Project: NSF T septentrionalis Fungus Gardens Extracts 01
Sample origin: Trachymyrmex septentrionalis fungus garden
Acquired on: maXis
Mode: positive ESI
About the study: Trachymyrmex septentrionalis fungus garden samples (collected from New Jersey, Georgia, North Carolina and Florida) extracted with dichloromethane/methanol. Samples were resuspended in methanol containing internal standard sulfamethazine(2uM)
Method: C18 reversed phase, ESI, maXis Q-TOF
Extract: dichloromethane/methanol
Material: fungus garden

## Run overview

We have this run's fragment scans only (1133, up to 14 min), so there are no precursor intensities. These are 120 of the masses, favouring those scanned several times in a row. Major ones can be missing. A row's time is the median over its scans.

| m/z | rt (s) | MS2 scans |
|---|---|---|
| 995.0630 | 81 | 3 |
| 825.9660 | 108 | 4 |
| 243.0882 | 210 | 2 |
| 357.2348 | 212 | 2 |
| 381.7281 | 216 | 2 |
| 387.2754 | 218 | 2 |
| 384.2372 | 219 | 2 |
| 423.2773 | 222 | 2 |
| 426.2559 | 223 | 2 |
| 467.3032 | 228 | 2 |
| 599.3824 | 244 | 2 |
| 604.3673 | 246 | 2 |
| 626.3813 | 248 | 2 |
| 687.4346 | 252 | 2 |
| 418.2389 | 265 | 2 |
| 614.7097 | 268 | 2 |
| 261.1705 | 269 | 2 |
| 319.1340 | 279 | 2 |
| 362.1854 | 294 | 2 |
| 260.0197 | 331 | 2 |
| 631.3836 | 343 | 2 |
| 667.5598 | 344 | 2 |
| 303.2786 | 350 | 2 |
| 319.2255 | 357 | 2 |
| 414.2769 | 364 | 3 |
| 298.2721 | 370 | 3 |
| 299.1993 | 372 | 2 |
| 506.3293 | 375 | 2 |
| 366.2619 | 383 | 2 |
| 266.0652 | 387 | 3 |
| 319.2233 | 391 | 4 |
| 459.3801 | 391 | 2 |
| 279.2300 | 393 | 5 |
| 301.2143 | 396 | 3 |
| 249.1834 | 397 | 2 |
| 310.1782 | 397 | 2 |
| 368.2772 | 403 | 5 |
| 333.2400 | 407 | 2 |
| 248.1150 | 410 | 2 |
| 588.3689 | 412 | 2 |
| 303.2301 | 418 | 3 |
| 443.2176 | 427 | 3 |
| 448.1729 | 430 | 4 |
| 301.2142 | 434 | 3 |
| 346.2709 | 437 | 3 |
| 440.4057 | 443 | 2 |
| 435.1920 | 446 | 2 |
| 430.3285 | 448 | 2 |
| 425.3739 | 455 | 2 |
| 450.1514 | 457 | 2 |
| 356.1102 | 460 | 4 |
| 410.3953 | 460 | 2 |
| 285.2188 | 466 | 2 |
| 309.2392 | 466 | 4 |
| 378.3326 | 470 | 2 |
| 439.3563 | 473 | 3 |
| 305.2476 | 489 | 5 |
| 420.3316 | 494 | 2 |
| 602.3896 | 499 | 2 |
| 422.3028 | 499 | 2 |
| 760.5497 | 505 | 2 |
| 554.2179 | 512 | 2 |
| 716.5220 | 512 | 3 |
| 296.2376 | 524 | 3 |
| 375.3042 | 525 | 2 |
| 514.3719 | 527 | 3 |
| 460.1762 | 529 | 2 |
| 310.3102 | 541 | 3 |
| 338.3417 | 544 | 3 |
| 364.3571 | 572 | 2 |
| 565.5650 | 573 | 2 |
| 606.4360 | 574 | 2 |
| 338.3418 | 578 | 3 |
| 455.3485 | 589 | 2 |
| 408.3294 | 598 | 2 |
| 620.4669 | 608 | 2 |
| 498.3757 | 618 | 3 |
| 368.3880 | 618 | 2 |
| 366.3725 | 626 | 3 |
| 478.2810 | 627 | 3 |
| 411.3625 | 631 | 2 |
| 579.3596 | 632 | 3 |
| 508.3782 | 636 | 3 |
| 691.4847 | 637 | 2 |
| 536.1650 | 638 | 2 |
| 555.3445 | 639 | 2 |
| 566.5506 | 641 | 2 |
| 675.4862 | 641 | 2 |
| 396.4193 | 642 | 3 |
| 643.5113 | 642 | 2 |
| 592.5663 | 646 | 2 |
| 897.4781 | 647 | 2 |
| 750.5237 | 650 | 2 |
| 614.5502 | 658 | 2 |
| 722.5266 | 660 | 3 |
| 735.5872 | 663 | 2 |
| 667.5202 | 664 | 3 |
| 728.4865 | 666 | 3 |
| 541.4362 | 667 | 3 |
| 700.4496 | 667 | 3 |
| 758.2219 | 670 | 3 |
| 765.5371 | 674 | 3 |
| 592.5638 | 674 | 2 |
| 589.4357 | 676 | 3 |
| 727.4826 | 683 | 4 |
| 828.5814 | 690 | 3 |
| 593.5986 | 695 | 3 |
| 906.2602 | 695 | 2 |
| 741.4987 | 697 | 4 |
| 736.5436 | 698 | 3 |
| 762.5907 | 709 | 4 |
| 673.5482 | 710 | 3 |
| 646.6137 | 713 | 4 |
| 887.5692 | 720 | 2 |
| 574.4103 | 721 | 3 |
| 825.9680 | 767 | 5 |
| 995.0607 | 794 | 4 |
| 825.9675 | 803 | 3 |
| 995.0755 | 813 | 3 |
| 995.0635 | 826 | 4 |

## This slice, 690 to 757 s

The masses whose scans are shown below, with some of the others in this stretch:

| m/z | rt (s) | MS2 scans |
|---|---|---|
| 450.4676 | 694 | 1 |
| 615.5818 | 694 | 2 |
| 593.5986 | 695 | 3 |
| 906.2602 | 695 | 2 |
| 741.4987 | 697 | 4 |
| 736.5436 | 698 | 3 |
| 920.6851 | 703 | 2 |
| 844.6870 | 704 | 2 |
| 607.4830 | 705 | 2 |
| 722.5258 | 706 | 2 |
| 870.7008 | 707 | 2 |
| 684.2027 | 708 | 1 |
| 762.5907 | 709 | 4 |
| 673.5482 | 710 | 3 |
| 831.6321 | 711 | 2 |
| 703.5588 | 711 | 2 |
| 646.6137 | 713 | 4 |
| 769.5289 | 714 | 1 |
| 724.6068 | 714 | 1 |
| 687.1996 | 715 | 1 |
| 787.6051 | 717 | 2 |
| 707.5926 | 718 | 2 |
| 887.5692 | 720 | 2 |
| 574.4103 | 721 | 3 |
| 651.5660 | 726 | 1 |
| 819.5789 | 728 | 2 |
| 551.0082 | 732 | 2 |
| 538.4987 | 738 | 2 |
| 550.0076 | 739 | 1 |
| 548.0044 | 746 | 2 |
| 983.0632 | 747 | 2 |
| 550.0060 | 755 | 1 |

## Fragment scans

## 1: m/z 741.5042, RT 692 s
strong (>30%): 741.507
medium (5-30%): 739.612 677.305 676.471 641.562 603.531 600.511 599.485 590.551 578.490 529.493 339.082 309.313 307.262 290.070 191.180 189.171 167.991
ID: Ion formula probably C39H75NaO9P+. Another ion of the same compound would help confirm this.

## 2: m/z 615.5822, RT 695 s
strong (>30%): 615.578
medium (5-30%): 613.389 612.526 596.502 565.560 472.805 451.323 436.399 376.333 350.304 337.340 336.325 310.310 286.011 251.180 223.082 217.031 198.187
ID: Ion formula probably C38H76N2NaO2+. Another ion of the same compound would help confirm this.

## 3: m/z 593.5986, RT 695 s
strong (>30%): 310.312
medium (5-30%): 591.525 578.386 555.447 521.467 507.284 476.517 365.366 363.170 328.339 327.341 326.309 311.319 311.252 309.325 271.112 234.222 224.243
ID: C38H77N2O2+; most likely C38H76N2O2 as [M+H]+. No structure assigned. A better scan would help confirm this.
Fragment ions: 234.222: C16H28N+; 309.325: C20H41N2+; 310.312: C20H40NO+; 476.517: C33H66N+ (C5H11NO2 lost)
Ranked candidates for C38H76N2O2 [M+H]+: CCCCCCCCCCCCCCCCCC(=O)NCCNC(=O)CCCCCCCCCCCCCCCCC (35%); CC(C)CCCCCCCCCCCCCCC(=O)NCCNC(=O)CCCCCCCCCCCCCCC(C)C (4%); not listed (61%)

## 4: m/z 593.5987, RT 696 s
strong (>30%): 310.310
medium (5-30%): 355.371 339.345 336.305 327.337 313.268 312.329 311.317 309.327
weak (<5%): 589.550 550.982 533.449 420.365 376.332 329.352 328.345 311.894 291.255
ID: Likely CCCCCCCCCCCCCCCCCC(=O)NCCNC(=O)CCCCCCCCCCCCCCCCC or a close isomer (C38H76N2O2, [M+H]+).
Fragment ions: 309.327: C20H41N2+; 310.310: C20H40NO+; 327.337: C20H43N2O+; 329.352: C20H45N2O+

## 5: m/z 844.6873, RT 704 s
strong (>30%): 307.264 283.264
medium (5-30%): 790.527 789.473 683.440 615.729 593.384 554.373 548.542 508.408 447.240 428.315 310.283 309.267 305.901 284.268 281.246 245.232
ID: Ion formula probably C48H94NO10+.
Fragment ions: 281.246: C18H33O2+; 283.264: C18H35O2+; 307.264: C20H35O2+; 428.315: C27H42NO3+; 548.542: C36H70NO2+

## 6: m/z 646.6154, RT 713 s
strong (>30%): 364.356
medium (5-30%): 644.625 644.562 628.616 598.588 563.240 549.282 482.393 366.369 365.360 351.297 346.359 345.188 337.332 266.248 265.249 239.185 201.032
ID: Ion formula probably C42H80NO3+. A better scan would help confirm this.
Fragment ions: 266.248: C17H32NO+; 364.356: C24H46NO+

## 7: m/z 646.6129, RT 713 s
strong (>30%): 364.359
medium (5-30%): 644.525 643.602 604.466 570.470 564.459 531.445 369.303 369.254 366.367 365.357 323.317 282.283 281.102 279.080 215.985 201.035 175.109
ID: Ion formula probably C42H80NO3+.

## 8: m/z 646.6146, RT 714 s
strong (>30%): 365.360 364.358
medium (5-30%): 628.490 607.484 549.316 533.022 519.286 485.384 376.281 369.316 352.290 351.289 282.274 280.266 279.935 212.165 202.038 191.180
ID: Ion formula probably C42H80NO3+. A better scan would help confirm this.
Fragment ions: 191.180: C14H23+; 212.165: C12H22NO2+; 351.289: C22H39O3+; 364.358: C24H46NO+

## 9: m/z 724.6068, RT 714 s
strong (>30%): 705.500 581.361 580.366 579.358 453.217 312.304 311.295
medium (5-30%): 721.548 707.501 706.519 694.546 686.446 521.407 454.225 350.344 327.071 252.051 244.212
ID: Ion formula probably C43H82NO7+. A better scan would help confirm this. Much of the strong signal is not assigned to this ion.

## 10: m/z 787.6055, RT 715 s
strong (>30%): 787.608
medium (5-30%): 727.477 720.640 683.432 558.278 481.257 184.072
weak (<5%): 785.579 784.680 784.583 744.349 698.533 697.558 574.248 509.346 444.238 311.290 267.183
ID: Ion formula probably C44H85NO8P+. The selected precursor is its M+1 isotope peak.

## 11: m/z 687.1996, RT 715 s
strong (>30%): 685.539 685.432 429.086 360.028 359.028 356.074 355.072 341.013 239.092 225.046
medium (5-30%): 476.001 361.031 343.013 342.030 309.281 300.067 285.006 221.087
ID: Reads as siloxane background ion.

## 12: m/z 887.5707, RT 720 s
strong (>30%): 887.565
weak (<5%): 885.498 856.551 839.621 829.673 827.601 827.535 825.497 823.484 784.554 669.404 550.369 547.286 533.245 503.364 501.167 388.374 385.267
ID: Ion formula probably C55H75N4O6+. A better scan would help confirm this.
Fragment ions: 503.364: C33H47N2O2+; 533.245: C34H33N2O4+; 547.286: C37H39O4+; 550.369: C38H48NO2+; 669.404: C45H53N2O3+; 825.497: C52H65N4O5+; 827.535: C54H71N2O5+ (CH4N2O lost); 856.551: C54H72N4O5+•; 887.565: C55H75N4O6+ (precursor)

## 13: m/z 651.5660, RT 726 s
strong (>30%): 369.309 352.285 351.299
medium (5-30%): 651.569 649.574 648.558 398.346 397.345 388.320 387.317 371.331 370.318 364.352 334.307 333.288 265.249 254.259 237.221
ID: C39H75N2O5+; most likely C39H74N2O5 as [M+H]+. No structure assigned.
Fragment ions: 237.221: C16H29O+; 351.299: C21H39N2O2+; 352.285: C21H38NO3+; 369.309: C21H41N2O3+; 651.569: C39H75N2O5+ (precursor)
Ranked candidates for C39H74N2O5 [M+H]+: CCCCCCCCC=CCCCCCCCC(=O)OC(CCCCCCCCCCCCC)CC(=O)NC(CCCN)C(=O)O (in silico) (8%); CCCCCCCCC=CCCCCCCCC(=O)OC(CCCCCCCC)CCCCCCC(=O)NC(CCCN)C(=O)O (7%); not listed (85%)

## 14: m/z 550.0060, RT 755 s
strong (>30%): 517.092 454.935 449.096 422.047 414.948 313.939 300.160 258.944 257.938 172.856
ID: Reads as inorganic or metal-containing ion.

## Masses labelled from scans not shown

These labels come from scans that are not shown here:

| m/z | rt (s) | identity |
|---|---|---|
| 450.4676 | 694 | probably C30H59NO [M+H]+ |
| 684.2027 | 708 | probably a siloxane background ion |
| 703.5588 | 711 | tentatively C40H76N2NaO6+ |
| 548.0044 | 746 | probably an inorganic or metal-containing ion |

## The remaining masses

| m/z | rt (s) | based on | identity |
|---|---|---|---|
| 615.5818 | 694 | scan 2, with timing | probably [M+Na]+ of the molecule that gives 593.5986 (C38H76N2O2), usually a lab contaminant |
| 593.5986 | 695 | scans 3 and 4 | likely CCCCCCCCCCCCCCCCCC(=O)NCCNC(=O)CCCCCCCCCCCCCCCCC or an isomer, C38H76N2O2 [M+H]+, usually a lab contaminant |
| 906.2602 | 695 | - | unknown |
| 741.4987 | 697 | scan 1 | tentatively C39H75NaO9P+ |
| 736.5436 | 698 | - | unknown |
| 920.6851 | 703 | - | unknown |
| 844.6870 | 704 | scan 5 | tentatively C48H94NO10+ |
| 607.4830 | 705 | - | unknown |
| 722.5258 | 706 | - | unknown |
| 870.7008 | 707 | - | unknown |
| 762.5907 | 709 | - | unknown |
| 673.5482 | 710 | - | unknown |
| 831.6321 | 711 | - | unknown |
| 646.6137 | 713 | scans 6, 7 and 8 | tentatively C42H80NO3+ |
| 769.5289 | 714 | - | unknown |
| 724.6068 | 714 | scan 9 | tentatively C43H82NO7+ (the spectrum may be mixed) |
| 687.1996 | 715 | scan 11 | probably a siloxane background ion |
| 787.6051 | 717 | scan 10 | perhaps an isotope peak of C44H85NO8P+ |
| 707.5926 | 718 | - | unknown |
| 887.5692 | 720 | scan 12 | tentatively C55H75N4O6+ |
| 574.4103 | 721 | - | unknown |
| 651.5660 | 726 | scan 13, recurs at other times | probably C39H74N2O5 [M+H]+ (perhaps background, or a peak's tail) |
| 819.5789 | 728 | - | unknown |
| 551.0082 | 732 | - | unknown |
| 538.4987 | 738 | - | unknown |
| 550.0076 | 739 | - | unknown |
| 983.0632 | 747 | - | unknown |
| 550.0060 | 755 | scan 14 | probably an inorganic or metal-containing ion |

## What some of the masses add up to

- At 695 s, 2 masses probably come from one molecule, likely CCCCCCCCCCCCCCCCCC(=O)NCCNC(=O)CCCCCCCCCCCCCCCCC or an isomer (C38H76N2O2), usually a lab contaminant: 593.5986 [M+H]+ and 615.5818 [M+Na]+.